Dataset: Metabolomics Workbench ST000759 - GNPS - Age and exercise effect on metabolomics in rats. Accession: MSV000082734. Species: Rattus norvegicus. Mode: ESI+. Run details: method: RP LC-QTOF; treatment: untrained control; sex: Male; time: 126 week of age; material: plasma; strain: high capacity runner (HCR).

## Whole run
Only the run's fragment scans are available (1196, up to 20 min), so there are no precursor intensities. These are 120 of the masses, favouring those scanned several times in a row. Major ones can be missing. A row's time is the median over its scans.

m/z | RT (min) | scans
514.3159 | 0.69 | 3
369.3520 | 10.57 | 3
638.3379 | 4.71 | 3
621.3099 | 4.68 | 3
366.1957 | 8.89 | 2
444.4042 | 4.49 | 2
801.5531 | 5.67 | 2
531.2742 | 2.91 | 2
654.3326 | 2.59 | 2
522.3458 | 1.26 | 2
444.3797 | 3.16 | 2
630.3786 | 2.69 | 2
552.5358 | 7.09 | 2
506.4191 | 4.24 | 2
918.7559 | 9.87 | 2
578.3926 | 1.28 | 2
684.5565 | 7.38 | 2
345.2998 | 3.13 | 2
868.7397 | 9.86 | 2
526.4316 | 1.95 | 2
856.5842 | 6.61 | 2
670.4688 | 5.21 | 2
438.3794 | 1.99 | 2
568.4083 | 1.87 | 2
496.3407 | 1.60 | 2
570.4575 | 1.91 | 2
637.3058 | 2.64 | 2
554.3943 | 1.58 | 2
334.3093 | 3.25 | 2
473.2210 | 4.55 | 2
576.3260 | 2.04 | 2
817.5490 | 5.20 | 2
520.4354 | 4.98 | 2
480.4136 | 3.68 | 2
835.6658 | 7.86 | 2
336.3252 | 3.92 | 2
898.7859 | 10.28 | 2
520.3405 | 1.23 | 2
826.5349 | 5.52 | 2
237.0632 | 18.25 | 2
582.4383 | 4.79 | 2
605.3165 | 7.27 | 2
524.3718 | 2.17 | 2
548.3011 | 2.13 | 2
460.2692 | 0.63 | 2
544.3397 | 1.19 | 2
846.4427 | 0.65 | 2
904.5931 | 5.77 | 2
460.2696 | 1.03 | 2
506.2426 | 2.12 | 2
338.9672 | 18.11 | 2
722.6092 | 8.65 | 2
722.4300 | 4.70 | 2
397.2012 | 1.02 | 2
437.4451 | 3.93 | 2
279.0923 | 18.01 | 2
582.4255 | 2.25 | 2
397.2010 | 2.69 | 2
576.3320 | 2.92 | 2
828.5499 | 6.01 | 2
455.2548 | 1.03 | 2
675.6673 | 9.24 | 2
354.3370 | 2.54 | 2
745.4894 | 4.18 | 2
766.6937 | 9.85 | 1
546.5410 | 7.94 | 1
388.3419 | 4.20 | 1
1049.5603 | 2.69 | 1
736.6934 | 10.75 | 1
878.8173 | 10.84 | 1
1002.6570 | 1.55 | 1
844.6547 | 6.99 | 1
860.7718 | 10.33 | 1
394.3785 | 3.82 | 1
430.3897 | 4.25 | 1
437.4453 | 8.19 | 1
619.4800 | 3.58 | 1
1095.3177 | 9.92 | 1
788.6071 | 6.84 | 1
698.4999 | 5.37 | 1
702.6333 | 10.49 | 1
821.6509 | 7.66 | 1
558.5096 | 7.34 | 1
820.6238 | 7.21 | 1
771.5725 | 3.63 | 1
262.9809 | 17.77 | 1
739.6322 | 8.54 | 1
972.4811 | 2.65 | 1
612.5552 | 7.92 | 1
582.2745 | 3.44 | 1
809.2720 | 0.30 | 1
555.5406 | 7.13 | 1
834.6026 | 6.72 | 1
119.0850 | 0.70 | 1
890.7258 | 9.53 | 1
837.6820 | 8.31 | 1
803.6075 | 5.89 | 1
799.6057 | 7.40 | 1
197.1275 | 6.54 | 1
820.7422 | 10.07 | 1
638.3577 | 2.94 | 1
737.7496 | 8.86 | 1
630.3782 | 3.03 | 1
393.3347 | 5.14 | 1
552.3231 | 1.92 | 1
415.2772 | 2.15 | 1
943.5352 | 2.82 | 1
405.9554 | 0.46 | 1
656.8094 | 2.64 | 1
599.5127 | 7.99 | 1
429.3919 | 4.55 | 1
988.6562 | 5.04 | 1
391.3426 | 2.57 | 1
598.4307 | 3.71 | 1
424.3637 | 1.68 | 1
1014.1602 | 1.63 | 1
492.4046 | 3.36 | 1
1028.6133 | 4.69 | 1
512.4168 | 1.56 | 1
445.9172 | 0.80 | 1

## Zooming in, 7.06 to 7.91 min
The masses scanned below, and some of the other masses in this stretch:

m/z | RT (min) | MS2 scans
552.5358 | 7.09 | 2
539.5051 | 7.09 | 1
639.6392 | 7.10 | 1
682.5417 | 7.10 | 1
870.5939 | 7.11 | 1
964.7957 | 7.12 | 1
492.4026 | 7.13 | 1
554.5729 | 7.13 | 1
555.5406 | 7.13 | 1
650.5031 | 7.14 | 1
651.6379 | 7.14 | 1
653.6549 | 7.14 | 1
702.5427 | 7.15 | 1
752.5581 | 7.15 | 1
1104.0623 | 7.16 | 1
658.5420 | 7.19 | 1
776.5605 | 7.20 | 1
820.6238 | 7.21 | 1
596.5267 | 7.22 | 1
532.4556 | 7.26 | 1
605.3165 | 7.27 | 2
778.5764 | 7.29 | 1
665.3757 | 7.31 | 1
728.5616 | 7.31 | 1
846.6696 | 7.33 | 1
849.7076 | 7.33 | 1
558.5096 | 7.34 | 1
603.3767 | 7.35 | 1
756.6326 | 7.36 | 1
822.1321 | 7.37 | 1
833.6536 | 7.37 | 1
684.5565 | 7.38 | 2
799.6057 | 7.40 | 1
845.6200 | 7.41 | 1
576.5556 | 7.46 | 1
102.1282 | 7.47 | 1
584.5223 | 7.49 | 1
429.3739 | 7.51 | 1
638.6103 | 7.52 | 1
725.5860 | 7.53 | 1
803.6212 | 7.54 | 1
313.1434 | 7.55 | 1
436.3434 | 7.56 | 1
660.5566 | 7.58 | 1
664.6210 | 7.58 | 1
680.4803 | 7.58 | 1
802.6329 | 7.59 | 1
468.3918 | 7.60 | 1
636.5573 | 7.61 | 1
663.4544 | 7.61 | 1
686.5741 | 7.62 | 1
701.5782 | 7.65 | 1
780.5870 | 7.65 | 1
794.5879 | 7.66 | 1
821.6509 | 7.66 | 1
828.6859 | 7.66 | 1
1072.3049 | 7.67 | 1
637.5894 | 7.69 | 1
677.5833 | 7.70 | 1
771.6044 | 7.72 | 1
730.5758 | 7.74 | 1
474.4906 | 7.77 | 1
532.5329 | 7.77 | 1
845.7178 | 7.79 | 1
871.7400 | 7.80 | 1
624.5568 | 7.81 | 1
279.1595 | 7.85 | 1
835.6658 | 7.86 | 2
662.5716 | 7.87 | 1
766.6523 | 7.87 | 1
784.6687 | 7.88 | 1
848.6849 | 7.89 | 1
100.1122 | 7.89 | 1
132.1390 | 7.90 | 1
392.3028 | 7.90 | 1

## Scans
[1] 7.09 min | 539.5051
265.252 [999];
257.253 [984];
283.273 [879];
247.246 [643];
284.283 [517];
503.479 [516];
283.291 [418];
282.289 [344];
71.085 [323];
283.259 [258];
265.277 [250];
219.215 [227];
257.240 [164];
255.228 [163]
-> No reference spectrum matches. No confident formula. Low-mass fragments fit 71.085 C5H11+.

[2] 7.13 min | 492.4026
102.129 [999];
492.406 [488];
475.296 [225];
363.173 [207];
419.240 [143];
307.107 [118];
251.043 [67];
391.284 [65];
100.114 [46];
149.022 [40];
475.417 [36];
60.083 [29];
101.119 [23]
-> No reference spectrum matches. Formula candidates: C30H54NO4+, score 0.09. Low-mass fragments fit 102.129 C6H16N+.

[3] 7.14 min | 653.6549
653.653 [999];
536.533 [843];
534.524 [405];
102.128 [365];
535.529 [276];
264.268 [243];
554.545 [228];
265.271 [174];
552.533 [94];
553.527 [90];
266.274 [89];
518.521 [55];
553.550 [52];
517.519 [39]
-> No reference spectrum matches. Formula candidates: C41H85N2O3+, score 0.14. Low-mass fragments fit 102.128 C6H16N+.

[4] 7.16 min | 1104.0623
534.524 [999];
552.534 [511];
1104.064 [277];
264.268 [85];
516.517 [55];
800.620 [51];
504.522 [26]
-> Best ion formula, uncertain: C70H139N2O6+. Much of the strong signal is not assigned to this ion.

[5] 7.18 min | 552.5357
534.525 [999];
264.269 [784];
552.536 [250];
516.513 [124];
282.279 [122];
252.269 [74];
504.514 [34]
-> The fragments point to ceramide: Cer 18:1;O2/17:0, C35H69NO3, [M+H]+.
Fragment ions: 252.269 C17H34N+; 264.269 C18H34N+; 282.279 C18H36NO+; 516.513 C35H66NO+ loss of 2 H2O; 534.525 C35H68NO2+ loss of H2O; 552.536 precursor

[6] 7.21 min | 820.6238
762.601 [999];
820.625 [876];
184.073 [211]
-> Best ion formula, uncertain: C48H87NO7P+. This scan alone may not settle the call.

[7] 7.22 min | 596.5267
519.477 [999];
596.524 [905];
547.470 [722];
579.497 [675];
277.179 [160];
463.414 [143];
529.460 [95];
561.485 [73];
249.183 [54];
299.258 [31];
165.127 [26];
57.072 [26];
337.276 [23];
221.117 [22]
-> Best ion formula, uncertain: C36H70NO5+.
Fragment ions: 277.179 C17H25O3+; 463.414 C30H55O3+ loss of C6H15NO2; 519.477 C34H63O3+ loss of C2H7NO2; 529.460 C35H61O3+; 547.470 C35H63O4+; 561.485 C36H65O4+ loss of H2O + NH3; 579.497 C36H67O5+ loss of NH3; 596.524 precursor

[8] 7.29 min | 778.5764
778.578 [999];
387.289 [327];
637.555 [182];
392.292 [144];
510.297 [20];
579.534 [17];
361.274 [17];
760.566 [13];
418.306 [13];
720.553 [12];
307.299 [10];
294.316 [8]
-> A weak lead: PE O-40:6, C45H80NO7P, [M+H]+.
Fragment ions: 361.274 C23H37O3+; 387.289 C25H39O3+; 392.292 C20H43NO4P+; 510.297 C27H45NO6P+; 579.534 C37H71O4+ loss of C8H10NO3P; 778.578 precursor

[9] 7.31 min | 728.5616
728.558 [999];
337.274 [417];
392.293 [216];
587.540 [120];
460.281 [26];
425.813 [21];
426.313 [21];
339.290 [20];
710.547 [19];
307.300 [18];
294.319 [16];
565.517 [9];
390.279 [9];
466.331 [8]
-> [M+H]+ of PE O-36:3, C41H78NO7P.
Fragment ions: 307.300 C21H39O+; 337.274 C21H37O3+; 339.290 C21H39O3+; 426.313 C24H45NO3P+; 460.281 C23H43NO6P+; 587.540 C39H71O3+ loss of C2H8NO4P; 710.547 C41H77NO6P+ loss of H2O; 728.558 precursor

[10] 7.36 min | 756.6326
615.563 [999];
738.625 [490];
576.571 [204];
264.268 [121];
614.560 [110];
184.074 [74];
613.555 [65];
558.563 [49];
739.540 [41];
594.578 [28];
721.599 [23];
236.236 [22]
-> Composition C44H86NO8+; not identified further.

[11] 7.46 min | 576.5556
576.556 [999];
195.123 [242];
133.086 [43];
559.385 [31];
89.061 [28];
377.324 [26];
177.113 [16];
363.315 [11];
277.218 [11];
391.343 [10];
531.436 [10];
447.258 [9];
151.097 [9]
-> Ion C34H74NO5+, likely [M+NH4]+ of C34H70O5; structure open.
Fragment ions: 195.123 C8H19O5+; 391.343 C22H47O5+ loss of C12H27N; 576.556 precursor
Ranked candidates for C34H70O5 [M+NH4]+: 0.17 CCCCCCCCCCCCCCCCCCCCCCCCCCOCCOCCOCCOCCO (in silico); 0.07 CCCCCCCCCCCCCOCCOCCOCCOCCOCCCCCCCCCCCCC; 0.76 something else

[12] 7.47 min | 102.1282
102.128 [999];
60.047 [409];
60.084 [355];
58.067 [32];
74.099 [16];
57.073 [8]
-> Best ion formula, uncertain: C6H16N+.

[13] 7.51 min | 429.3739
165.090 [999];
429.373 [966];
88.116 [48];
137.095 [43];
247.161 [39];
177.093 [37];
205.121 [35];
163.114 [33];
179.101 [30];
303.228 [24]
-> Composition C29H49O2+; not identified further. This scan alone may not settle the call.

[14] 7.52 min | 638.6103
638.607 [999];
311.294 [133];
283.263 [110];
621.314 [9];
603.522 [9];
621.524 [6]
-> Best ion formula, uncertain: C40H80NO4+.
Fragment ions: 283.263 C18H35O2+; 311.294 C20H39O2+; 638.607 precursor

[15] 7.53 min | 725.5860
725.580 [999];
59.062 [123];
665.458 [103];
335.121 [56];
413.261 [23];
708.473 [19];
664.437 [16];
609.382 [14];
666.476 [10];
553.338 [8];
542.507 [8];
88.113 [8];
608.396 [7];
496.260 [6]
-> Best ion formula, uncertain: C45H77N2O5+. Another ion of the same compound would help confirm this.

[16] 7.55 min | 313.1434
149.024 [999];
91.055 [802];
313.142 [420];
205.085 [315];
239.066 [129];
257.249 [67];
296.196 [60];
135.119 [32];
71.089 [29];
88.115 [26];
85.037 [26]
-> [M+H]+ of C19H20O4; probably Benzyl butyl phthalate, CCCCOC(=O)c1ccccc1C(=O)OCc1ccccc1 or a near isomer. Class: Benzene and substituted derivatives. This scan alone may not settle the call.
Fragment ions: 91.055 C7H7+; 149.024 C8H5O3+ loss of C11H16O; 313.142 precursor

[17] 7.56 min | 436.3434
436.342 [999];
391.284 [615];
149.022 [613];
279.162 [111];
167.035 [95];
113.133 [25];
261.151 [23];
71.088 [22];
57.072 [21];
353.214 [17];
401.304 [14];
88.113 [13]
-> Best ion formula, uncertain: C26H46NO4+. The call may need more than this one scan.

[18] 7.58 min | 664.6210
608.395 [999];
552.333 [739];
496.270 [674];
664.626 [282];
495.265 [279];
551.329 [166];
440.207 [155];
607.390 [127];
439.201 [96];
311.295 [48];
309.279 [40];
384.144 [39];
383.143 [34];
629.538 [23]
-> Best ion formula, uncertain: C42H82NO4+. Much of the strong signal is not assigned to this ion.

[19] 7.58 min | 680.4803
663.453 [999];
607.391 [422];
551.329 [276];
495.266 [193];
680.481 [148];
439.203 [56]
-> [M+NH4]+ of C42H63O4P, probably Tris(2,4-di-tert-butylphenyl)phosphate, CC(C)(C)c1ccc(OP(=O)(Oc2ccc(C(C)(C)C)cc2C(C)(C)C)Oc2ccc(C(C)(C)C)cc2C(C)(C)C)c(C(C)(C)C)c1.
Fragment ions: 439.203 C26H32O4P+; 495.266 C30H40O4P+ loss of C12H27N; 551.329 C34H48O4P+ loss of C8H19N; 607.391 C38H56O4P+ loss of C4H11N; 663.453 C42H64O4P+ loss of NH3; 680.481 precursor
Ranked candidates for C42H63O4P [M+NH4]+: 0.73 Tris(2,4-di-tert-butylphenyl)phosphate, CC(C)(C)c1ccc(OP(=O)(Oc2ccc(C(C)(C)C)cc2C(C)(C)C)Oc2ccc(C(C)(C)C)cc2C(C)(C)C)c(C(C)(C)C)c1; 0.04 tris(3,5-ditert-butylphenyl) phosphate, CC(C)(C)c1cc(OP(=O)(Oc2cc(C(C)(C)C)cc(C(C)(C)C)c2)Oc2cc(C(C)(C)C)cc(C(C)(C)C)c2)cc(C(C)(C)C)c1; 0.23 something else

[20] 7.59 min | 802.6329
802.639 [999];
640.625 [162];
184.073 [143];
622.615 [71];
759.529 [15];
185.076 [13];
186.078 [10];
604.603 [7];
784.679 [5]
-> [M+H]+ of PC 37:1, C45H88NO8P (rule-based lipid annotation).
Fragment ions: 184.073 C5H15NO4P+; 604.603 C40H78NO2+ loss of C5H11O6P; 622.615 C40H80NO3+ loss of C5H9O5P; 640.625 C40H82NO4+ loss of C5H7O4P; 802.639 precursor

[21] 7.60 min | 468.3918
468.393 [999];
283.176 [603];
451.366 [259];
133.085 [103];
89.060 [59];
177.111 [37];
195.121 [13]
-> [M+NH4]+ of C24H50O7; a weak lead is Hexaethylene glycol monododecyl ether, CCCCCCCCCCCCOCCOCCOCCOCCOCCOCCO or something close to it. Class: Organooxygen compounds.
Fragment ions: 283.176 C12H27O7+ loss of C12H27N; 451.366 C24H51O7+ loss of NH3; 468.393 precursor
Ranked candidates for C24H50O7 [M+NH4]+: 0.27 Hexaethylene glycol monododecyl ether, CCCCCCCCCCCCOCCOCCOCCOCCOCCOCCO; 0.04 CCCCCCCCCCC(C)OCCOCCOCCOCCOCCOCCO (in silico); 0.03 CCCCCCCC(CCCC)OCCOCCOCCOCCOCCOCCO; 0.66 something else

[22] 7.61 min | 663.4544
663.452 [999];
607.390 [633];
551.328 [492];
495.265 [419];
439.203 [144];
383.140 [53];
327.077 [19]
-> Elutes with scan 19, and together they fit one molecule, C42H63O4P, as [M+NH4]+ there and [M+H]+ here. C42H63O4P, seen as [M+H]+. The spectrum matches Tris(2,4-di-tert-butylphenyl)phosphate, C(C)(C)(C)c1cc(C(C)(C)C)ccc1OP(=O)(Oc1ccc(C(C)(C)C)cc1C(C)(C)C)Oc1ccc(C(C)(C)C)cc1C(C)(C)C (MSI level 2).
Fragment ions: 383.140 C22H24O4P+; 439.203 C26H32O4P+; 495.265 C30H40O4P+ loss of C12H24; 551.328 C34H48O4P+ loss of C8H16; 607.390 C38H56O4P+ loss of C4H8; 663.452 precursor

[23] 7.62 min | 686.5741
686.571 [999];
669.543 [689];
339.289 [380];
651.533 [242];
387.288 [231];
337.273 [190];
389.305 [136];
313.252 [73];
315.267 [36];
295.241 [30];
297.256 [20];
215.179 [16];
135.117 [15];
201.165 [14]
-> DG 40:6, C43H72O5, [M+NH4]+; diacylglycerol by its class-specific fragments.
Fragment ions: 295.241 C22H31+; 313.252 C22H33O+; 315.267 C22H35O+; 337.273 C21H37O3+; 339.289 C21H39O3+; 387.288 C25H39O3+; 389.305 C25H41O3+; 651.533 C43H71O4+ loss of H2O + NH3; 669.543 C43H73O5+ loss of NH3; 686.571 precursor

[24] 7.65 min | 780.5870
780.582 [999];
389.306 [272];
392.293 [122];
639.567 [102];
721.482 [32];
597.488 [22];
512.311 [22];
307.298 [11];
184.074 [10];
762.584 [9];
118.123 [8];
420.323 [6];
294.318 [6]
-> Level 3: C45H82NO7P | [M+H]+ | PE O-40:5 or isomer. Only the total of carbons and double bonds is known. (ether phosphatidylethanolamine).
Fragment ions: 184.074 C5H15NO4P+; 294.318 C20H40N+; 389.306 C25H41O3+; 392.293 C20H43NO4P+; 780.582 precursor

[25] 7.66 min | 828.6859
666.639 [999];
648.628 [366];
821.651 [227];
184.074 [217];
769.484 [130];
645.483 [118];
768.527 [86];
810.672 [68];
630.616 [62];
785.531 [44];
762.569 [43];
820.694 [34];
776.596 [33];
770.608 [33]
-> [M+H-H2O]+ of HexCer 42:0;O4, C48H95NO10.
Fragment ions: 630.616 C42H80NO2+ loss of C6H14O7; 648.628 C42H82NO3+ loss of C6H12O6; 666.639 C42H84NO4+ loss of C6H10O5

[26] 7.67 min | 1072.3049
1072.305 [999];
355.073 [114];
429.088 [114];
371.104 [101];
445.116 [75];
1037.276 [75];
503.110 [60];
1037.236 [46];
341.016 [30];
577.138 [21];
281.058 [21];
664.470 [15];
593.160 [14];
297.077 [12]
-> Likely siloxane background ion.

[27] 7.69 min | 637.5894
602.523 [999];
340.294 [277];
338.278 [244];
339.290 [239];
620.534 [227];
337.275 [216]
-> Best ion formula, uncertain: C39H77N2O4+. Much of the strong signal is not assigned to this ion.

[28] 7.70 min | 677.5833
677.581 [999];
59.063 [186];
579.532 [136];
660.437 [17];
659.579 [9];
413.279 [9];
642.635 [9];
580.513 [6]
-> Best ion formula, uncertain: C41H77N2O5+. Another ion of the same compound would help confirm this.

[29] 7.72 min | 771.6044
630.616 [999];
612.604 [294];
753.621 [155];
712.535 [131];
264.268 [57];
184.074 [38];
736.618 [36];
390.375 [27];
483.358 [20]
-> Best ion formula, uncertain: C43H84N2O7P+. Another ion of the same compound would help confirm this.
Fragment ions: 264.268 C18H34N+; 630.616 C42H80NO2+ loss of CH4NO5P

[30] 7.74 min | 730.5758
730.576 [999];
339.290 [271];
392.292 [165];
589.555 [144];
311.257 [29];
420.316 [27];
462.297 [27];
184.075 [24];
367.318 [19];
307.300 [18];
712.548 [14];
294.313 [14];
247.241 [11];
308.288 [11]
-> Composition C41H81NO7P+; not identified further. Class: Glycerophospholipids.
Fragment ions: 184.075 C12H10NO+; 247.241 C18H31+; 307.300 C21H39O+; 311.257 C19H35O3+; 339.290 C21H39O3+; 392.292 C20H43NO4P+; 462.297 C23H45NO6P+; 589.555 C39H73O3+ loss of C2H8NO4P; 730.576 precursor

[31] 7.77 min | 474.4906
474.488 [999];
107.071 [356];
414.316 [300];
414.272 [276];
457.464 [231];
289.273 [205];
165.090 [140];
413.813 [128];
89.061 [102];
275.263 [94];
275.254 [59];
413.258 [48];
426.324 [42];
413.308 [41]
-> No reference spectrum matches. No confident formula. Mass differences fit NH3 to 457.464. Low-mass fragments fit 107.071 C4H11O3+, 89.061 C4H9O2+. Commonly read as 89.061 (polyethylene glycol unit), though other structures fit.

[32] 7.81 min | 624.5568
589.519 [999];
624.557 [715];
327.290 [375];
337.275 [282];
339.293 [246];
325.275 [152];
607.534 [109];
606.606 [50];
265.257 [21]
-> Composition C38H74NO5+; not identified further. Class: Glycerolipids.
Fragment ions: 325.275 C20H37O3+; 327.290 C20H39O3+; 337.275 C21H37O3+; 339.293 C24H37N+•; 589.519 C38H69O4+ loss of H2O + NH3; 607.534 C38H71O5+ loss of NH3; 624.557 precursor

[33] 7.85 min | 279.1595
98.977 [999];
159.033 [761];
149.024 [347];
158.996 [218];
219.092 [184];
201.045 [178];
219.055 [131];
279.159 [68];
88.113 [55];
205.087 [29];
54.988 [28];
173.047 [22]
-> Best ion formula, uncertain: C16H23O4+. Possibly formed in the source. Much of the strong signal is not assigned to this ion.

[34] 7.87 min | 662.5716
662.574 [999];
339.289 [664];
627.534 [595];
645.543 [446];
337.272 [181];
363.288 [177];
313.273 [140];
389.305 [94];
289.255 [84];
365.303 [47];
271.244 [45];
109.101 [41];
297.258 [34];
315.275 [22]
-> Fragments are those of a diacylglycerol. Mass fits DG 38:4, C41H72O5, as [M+NH4]+.
Fragment ions: 109.101 C8H13+; 271.244 C20H31+; 289.255 C20H33O+; 297.258 C22H33+; 313.273 C19H37O3+; 337.272 C21H37O3+; 339.289 C21H39O3+; 363.288 C23H39O3+; 389.305 C25H41O3+; 627.534 C41H71O4+ loss of H2O + NH3; 645.543 C41H73O5+ loss of NH3; 662.574 precursor

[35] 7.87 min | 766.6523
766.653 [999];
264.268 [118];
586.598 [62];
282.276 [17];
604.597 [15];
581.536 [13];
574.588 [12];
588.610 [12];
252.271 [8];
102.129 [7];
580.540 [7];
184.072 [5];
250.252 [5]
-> Ion C46H88NO7+, likely [M+H-H2O]+ of C46H89NO8; structure open.
Fragment ions: 102.129 C6H16N+; 250.252 C17H32N+; 264.268 C18H34N+; 588.610 C40H78NO+ loss of C6H10O6; 604.597 C44H76+•; 766.653 precursor

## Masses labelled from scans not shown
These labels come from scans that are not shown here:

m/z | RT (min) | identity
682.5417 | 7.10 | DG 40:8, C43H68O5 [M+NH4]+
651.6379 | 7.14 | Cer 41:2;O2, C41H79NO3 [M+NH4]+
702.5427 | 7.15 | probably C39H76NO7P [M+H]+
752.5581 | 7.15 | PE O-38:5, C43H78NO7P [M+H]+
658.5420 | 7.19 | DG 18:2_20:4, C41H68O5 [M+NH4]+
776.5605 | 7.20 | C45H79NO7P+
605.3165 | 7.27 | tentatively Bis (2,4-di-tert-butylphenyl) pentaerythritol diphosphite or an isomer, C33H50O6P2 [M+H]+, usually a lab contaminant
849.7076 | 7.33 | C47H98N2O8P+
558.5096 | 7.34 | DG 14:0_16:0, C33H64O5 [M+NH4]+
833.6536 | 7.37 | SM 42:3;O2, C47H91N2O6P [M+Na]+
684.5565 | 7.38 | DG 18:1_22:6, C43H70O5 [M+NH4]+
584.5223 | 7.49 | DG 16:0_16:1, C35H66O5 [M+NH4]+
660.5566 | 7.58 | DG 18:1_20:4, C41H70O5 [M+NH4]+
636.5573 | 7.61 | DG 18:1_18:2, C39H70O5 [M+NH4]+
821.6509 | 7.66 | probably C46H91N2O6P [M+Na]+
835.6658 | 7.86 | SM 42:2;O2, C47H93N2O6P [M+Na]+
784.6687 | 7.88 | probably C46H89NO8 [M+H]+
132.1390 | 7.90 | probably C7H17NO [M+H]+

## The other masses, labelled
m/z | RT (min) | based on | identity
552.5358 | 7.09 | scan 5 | Cer 18:1;O2/17:0, C35H69NO3 [M+H]+
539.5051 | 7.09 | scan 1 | unlabelled
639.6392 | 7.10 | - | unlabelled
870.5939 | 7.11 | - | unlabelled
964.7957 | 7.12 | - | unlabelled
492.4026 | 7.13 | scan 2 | unlabelled
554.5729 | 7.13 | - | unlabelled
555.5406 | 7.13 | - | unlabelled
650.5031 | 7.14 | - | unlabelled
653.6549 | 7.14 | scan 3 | unlabelled
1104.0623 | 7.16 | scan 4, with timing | probably [2M+H]+ of the molecule that gives 552.5358 (Cer 18:1;O2/17:0)
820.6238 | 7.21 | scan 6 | tentatively C48H87NO7P+
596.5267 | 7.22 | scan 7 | tentatively C36H70NO5+
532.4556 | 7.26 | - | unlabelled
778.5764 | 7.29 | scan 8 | tentatively PE O-40:6, C45H80NO7P [M+H]+
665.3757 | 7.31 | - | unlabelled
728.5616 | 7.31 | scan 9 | PE O-36:3, C41H78NO7P [M+H]+
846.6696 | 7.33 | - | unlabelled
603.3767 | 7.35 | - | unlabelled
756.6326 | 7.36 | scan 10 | probably C44H86NO8+
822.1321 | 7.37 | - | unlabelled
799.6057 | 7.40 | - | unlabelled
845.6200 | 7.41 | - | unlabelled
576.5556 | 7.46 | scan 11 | probably C34H70O5 [M+NH4]+
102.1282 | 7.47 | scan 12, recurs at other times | tentatively C6H16N+ (perhaps background, or a peak's tail)
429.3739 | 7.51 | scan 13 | probably C29H49O2+
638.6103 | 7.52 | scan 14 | tentatively C40H80NO4+
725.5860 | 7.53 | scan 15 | tentatively C45H77N2O5+
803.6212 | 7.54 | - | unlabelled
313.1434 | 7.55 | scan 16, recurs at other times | likely Benzyl butyl phthalate or an isomer, C19H20O4 [M+H]+, usually a lab contaminant (perhaps background, or a peak's tail)
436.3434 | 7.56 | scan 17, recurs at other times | tentatively C26H46NO4+ (perhaps background, or a peak's tail)
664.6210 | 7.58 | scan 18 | tentatively C42H82NO4+ (the spectrum may be mixed)
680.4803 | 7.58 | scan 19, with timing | probably [M+NH4]+ of the molecule that gives 663.4544 (putatively Tris(2,4-di-tert-butylphenyl)phosphate), usually a lab contaminant
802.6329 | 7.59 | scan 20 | PC 37:1, C45H88NO8P [M+H]+
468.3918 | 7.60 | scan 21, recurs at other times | tentatively Hexaethylene glycol monododecyl ether or an isomer, C24H50O7 [M+NH4]+, usually a lab contaminant (perhaps background, or a peak's tail)
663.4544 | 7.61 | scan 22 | putatively Tris(2,4-di-tert-butylphenyl)phosphate, C42H63O4P [M+H]+, usually a lab contaminant
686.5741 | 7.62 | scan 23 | DG 40:6, C43H72O5 [M+NH4]+
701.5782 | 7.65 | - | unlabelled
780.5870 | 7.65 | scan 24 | tentatively PE O-40:5 or an isomer, C45H82NO7P [M+H]+
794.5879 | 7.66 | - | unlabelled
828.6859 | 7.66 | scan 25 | HexCer 42:0;O4, C48H95NO10 [M+H-H2O]+
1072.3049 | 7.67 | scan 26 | probably a siloxane background ion
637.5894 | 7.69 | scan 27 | tentatively C39H77N2O4+ (the spectrum may be mixed)
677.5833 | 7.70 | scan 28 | tentatively C41H77N2O5+
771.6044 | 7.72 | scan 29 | tentatively C43H84N2O7P+
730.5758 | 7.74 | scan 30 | C41H81NO7P+
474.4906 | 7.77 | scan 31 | unlabelled
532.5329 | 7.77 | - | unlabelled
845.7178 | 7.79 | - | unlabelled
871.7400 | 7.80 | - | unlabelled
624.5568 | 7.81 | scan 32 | C38H74NO5+
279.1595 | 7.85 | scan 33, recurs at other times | tentatively C16H23O4+ (the spectrum may be mixed) (perhaps background, or a peak's tail)
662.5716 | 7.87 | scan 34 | DG 38:4, C41H72O5 [M+NH4]+
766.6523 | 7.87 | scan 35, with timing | probably [M+H-H2O]+ of the molecule that gives 784.6687 (C46H89NO8)
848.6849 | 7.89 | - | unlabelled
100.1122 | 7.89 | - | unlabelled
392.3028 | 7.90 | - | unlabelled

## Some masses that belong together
- At 7.09 min, 2 masses probably come from one molecule, Cer 18:1;O2/17:0 (C35H69NO3): 552.5358 [M+H]+ and 1104.0623 [2M+H]+.
- At 7.61 min, 2 masses probably come from one molecule, putatively Tris(2,4-di-tert-butylphenyl)phosphate (C42H63O4P), usually a lab contaminant: 663.4544 [M+H]+ and 680.4803 [M+NH4]+.
- At 7.88 min, 2 masses probably come from one molecule, C46H89NO8: 784.6687 [M+H]+ and 766.6523 [M+H-H2O]+.